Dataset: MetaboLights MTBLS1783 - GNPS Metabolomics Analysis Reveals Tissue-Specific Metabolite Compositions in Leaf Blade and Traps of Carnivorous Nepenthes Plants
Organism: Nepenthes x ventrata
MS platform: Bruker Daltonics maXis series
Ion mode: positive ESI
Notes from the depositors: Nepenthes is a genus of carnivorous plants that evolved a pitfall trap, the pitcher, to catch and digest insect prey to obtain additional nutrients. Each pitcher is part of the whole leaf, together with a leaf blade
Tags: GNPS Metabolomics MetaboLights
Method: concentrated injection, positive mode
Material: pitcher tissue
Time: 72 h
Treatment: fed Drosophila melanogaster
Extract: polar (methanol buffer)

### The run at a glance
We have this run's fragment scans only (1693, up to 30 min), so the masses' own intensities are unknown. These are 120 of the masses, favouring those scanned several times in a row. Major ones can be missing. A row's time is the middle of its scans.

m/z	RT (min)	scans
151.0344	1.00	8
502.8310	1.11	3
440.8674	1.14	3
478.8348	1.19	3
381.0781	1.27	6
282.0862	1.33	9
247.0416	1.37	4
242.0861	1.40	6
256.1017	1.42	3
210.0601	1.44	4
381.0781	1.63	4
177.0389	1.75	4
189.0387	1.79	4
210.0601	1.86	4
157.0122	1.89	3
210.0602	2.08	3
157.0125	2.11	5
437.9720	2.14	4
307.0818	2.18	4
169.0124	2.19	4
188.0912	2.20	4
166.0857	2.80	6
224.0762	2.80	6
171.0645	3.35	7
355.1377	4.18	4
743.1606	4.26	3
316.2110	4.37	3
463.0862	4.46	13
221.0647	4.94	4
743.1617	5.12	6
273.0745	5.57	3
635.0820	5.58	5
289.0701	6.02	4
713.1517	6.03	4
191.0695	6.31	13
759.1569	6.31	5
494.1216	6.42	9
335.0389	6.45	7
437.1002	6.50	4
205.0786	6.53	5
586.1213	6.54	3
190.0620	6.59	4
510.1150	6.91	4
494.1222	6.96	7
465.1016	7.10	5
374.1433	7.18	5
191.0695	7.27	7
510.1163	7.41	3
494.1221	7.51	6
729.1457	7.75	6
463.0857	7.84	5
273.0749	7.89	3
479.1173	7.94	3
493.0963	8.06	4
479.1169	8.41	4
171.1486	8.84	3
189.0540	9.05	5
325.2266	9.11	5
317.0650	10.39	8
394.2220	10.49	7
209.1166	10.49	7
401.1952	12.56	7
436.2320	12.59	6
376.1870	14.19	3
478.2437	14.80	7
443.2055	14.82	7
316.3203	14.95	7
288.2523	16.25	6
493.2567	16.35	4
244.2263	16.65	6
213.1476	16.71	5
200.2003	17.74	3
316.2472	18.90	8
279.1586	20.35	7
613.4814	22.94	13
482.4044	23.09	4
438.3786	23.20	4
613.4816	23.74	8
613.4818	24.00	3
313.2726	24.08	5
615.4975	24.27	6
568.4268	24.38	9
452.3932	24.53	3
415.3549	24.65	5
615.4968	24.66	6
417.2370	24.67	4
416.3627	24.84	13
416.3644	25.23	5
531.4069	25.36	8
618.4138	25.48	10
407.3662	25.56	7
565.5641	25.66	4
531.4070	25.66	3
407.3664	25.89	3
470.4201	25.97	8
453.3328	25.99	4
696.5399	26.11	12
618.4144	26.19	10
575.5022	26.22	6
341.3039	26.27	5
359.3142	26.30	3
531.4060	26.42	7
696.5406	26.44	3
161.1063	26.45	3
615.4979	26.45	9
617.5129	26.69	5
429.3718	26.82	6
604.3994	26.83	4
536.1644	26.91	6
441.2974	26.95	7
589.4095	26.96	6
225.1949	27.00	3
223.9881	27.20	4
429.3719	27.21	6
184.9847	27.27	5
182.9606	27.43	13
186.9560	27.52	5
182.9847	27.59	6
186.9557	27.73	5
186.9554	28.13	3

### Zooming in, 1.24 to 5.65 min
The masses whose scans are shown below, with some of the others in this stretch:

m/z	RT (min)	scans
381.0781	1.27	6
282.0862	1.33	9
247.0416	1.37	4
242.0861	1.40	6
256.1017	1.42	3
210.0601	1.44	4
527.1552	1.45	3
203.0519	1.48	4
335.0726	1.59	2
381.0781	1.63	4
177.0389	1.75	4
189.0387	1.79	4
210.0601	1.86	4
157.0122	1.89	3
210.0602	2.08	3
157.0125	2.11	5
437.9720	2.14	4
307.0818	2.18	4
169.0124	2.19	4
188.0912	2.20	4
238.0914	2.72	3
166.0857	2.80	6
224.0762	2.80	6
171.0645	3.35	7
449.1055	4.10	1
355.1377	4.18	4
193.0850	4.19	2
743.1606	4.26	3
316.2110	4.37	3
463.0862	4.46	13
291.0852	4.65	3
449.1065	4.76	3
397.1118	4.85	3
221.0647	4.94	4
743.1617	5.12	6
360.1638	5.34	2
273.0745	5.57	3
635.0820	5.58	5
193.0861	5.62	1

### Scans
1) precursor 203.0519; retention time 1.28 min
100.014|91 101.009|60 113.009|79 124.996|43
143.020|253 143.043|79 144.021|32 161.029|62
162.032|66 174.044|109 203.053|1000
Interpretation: Ion formula C6H12NaO6+; adduct and structure open. May be an in-source fragment.

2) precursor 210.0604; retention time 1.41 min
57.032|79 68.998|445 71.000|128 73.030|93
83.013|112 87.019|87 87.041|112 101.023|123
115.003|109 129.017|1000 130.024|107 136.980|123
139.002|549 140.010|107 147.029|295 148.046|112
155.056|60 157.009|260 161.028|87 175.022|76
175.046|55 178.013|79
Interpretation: Ion formula C6H12NO7+; adduct and structure open. This scan alone may not settle the call.

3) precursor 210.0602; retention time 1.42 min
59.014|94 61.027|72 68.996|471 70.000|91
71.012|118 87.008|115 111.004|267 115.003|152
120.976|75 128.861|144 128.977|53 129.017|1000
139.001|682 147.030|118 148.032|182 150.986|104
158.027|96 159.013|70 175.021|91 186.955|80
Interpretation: Ion formula C6H12NO7+; adduct and structure open. This scan alone may not settle the call. Estimated probability 0.98.
Possible structures for C6H8O7 [M+NH4]+ (probability): Citric acid, O=C(O)CC(O)(CC(=O)O)C(=O)O, p=0.32; other, p=0.68
Annotated peaks: 59.014 = C2H3O2+; 68.996 = C3HO2+; 71.012 = C3H3O2+; 87.008 = C3H3O3+; 129.017 = C5H5O4+

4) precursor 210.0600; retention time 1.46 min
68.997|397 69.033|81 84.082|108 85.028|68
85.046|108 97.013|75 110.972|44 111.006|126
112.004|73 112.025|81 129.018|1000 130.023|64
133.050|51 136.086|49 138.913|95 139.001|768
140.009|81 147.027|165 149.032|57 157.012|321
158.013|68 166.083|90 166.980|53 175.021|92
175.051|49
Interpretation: Ion formula C6H12NO7+; adduct and structure open. This scan alone may not settle the call. Estimated probability 0.98.
Annotated peaks: 68.997 = C3HO2+; 69.033 = C4H5O+; 85.028 = C4H5O2+; 112.004 = C4H2NO3+; 129.018 = C5H5O4+; 133.050 = C5H9O4+ (CH3NO3 lost); 157.012 = C6H5O5+ (2 H2O + NH3 lost)

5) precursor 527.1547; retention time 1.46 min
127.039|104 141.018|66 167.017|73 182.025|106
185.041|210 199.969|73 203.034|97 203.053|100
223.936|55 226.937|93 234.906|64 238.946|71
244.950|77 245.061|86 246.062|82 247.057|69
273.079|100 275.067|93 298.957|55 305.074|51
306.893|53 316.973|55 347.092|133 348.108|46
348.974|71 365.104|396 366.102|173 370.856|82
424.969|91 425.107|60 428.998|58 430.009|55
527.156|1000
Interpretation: Likely formula C18H32O16 ([M+Na]+, ion C18H32NaO16+).

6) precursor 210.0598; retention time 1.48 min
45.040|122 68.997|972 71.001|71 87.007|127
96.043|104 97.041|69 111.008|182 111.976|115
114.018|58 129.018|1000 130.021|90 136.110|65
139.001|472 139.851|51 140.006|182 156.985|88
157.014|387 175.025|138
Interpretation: Ion formula C6H12NO7+; adduct and structure open. This scan alone may not settle the call. Estimated probability 0.98.
Annotated peaks: 68.997 = C3HO2+; 87.007 = C3H3O3+; 96.043 = C5H6NO+; 111.008 = C5H3O3+; 114.018 = C4H4NO3+; 129.018 = C5H5O4+

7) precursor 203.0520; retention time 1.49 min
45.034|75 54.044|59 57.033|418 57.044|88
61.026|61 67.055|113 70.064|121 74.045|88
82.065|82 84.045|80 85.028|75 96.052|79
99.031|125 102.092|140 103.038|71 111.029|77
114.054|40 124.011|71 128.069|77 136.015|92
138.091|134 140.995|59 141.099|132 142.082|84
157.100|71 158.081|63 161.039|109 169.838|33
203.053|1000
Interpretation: Low-mass fragments fit 82.065 C5H8N+, 57.044 C2H5N2+, 57.033 C3H5O+.

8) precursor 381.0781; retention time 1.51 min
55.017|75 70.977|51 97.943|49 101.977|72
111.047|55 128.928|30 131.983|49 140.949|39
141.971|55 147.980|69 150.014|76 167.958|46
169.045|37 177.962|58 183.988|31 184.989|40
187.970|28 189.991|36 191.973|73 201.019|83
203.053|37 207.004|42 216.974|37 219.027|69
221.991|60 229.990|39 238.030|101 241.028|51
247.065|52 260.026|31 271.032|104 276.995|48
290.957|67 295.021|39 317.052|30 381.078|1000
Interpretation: Ion formula probably C15H18NaO10+. This scan alone may not settle the call.

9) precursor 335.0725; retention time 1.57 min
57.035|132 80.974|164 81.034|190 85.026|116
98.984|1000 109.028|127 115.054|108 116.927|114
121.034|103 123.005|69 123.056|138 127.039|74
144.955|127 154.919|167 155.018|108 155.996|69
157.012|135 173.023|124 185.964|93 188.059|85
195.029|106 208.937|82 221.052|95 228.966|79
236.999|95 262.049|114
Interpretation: Ion formula probably C9H20O11P+. Estimated probability 0.61.
Possible structures for C9H19O11P [M+H]+ (probability): O=P(O)(O)OCC(CO)OC1OC(CO)C(O)C(O)C1O, p=0.14; Glycerylphosphoinositol, O=P(O)(OCC(O)CO)OC1C(O)C(O)C(O)C(O)C1O, p=0.12; O=P(O)(O)OCC(O)COC1C(CO)OC(O)C(O)C1O, p=0.08; O=P(O)(O)OC1C(CO)OC(OCC(O)CO)C(O)C1O, p=0.05; other, p=0.61
Annotated peaks: 80.974 = H2O3P+; 98.984 = H4O4P+; 109.028 = C6H5O2+; 115.054 = C9H7+; 127.039 = C6H7O3+; 157.012 = C6H5O5+; 236.999 = C3H10O10P+ (C6H10O lost)

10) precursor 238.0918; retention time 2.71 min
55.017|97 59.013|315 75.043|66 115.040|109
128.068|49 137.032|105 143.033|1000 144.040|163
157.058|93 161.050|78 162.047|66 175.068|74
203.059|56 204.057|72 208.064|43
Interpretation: Likely formula C8H12O7 ([M+NH4]+, ion C8H16NO7+). This scan alone may not settle the call. Estimated probability 0.91.
Possible structures for C8H12O7 [M+NH4]+ (probability): dimethyl (2R)-2-(formyloxymethyl)-2-hydroxybutanedioate, COC(=O)CC(O)(COC=O)C(=O)OC, p=0.06; dimethyl citrate, COC(=O)CC(O)(CC(=O)O)C(=O)OC, p=0.05; other, p=0.89
Annotated peaks: 55.017 = C3H3O+; 59.013 = C2H3O2+; 143.033 = C6H7O4+

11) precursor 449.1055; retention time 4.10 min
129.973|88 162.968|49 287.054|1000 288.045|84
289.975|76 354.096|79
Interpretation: Ion formula probably C21H21O11+. Estimated probability 0.74.
Annotated peaks: 287.054 = C15H11O6+

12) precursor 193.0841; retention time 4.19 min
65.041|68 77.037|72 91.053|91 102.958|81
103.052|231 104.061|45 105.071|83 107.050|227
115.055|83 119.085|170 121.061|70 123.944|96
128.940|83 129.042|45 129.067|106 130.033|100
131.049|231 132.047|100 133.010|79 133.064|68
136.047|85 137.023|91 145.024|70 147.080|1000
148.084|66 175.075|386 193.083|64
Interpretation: Likely formula C11H12O3 ([M+H]+, ion C11H13O3+). This scan alone may not settle the call. Estimated probability 0.77.
Annotated peaks: 91.053 = C7H7+; 105.071 = C8H9+ (C3H4O3 lost); 119.085 = C9H11+ (C2H2O3 lost); 131.049 = C9H7O+ (C2H6O2 lost); 133.064 = C9H9O+ (C2H4O2 lost); 137.023 = C7H5O3+ (C4H8 lost); 147.080 = C10H11O+ (CH2O2 lost); 175.075 = C11H11O2+ (H2O lost)

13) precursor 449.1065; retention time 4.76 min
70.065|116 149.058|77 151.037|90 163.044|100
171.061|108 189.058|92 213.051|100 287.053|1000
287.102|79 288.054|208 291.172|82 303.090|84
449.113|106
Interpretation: Mass differences fit C6H10O5 to 287.053. Low-mass fragments fit 70.065 C4H8N+.

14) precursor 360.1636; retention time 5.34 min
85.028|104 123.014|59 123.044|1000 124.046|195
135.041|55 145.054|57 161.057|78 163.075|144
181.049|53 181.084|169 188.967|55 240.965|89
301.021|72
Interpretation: Low-mass fragments fit 123.044 C7H7O2+, 85.028 C4H5O2+.

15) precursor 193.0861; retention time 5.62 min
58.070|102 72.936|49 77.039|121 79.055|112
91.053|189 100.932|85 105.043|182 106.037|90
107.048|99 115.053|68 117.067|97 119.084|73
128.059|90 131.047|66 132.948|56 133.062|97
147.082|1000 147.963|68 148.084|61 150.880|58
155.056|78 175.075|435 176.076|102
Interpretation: Mass differences fit H2O to 175.075. Low-mass fragments fit 115.053 C9H7+, 79.055 C6H7+, 77.039 C6H5+.

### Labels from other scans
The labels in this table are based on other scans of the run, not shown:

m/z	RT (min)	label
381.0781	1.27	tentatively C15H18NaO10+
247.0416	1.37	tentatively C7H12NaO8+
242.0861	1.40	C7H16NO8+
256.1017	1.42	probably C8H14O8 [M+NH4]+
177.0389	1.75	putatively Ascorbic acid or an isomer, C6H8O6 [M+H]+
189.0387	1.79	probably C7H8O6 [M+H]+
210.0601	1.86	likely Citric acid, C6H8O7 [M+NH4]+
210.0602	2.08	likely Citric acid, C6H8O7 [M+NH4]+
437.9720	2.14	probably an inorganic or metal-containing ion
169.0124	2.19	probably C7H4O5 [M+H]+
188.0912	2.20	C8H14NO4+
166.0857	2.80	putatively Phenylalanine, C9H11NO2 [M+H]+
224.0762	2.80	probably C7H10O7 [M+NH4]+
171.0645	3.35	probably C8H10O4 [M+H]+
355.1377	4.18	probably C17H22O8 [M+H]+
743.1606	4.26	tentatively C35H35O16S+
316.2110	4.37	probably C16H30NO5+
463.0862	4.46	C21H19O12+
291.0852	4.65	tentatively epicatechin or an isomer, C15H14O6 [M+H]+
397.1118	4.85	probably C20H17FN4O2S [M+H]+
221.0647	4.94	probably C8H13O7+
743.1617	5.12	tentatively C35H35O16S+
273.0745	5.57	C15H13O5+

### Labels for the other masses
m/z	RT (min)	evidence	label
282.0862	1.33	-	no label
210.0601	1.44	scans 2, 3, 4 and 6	probably C6H12NO7+
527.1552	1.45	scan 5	probably C18H32O16 [M+Na]+
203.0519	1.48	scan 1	probably C6H12NaO6+
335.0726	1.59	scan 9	tentatively C9H20O11P+
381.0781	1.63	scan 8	tentatively C15H18NaO10+
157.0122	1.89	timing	probably [M+H-2H2O]+ of the molecule that gives 210.0601 (likely Citric acid)
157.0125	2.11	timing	probably [M+H-2H2O]+ of the molecule that gives 210.0602 (likely Citric acid)
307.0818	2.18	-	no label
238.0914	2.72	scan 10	probably C8H12O7 [M+NH4]+
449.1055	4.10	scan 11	tentatively C21H21O11+
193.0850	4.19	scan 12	probably C11H12O3 [M+H]+
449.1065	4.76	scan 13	no label
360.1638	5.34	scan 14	no label
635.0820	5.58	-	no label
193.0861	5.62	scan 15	no label

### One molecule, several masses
- At 1.86 min, 2 masses probably come from one molecule, likely Citric acid (C6H8O7): 210.0601 [M+NH4]+ and 157.0122 [M+H-2H2O]+.
- At 2.08 min, 2 masses probably come from one molecule, likely Citric acid (C6H8O7): 210.0602 [M+NH4]+ and 157.0125 [M+H-2H2O]+.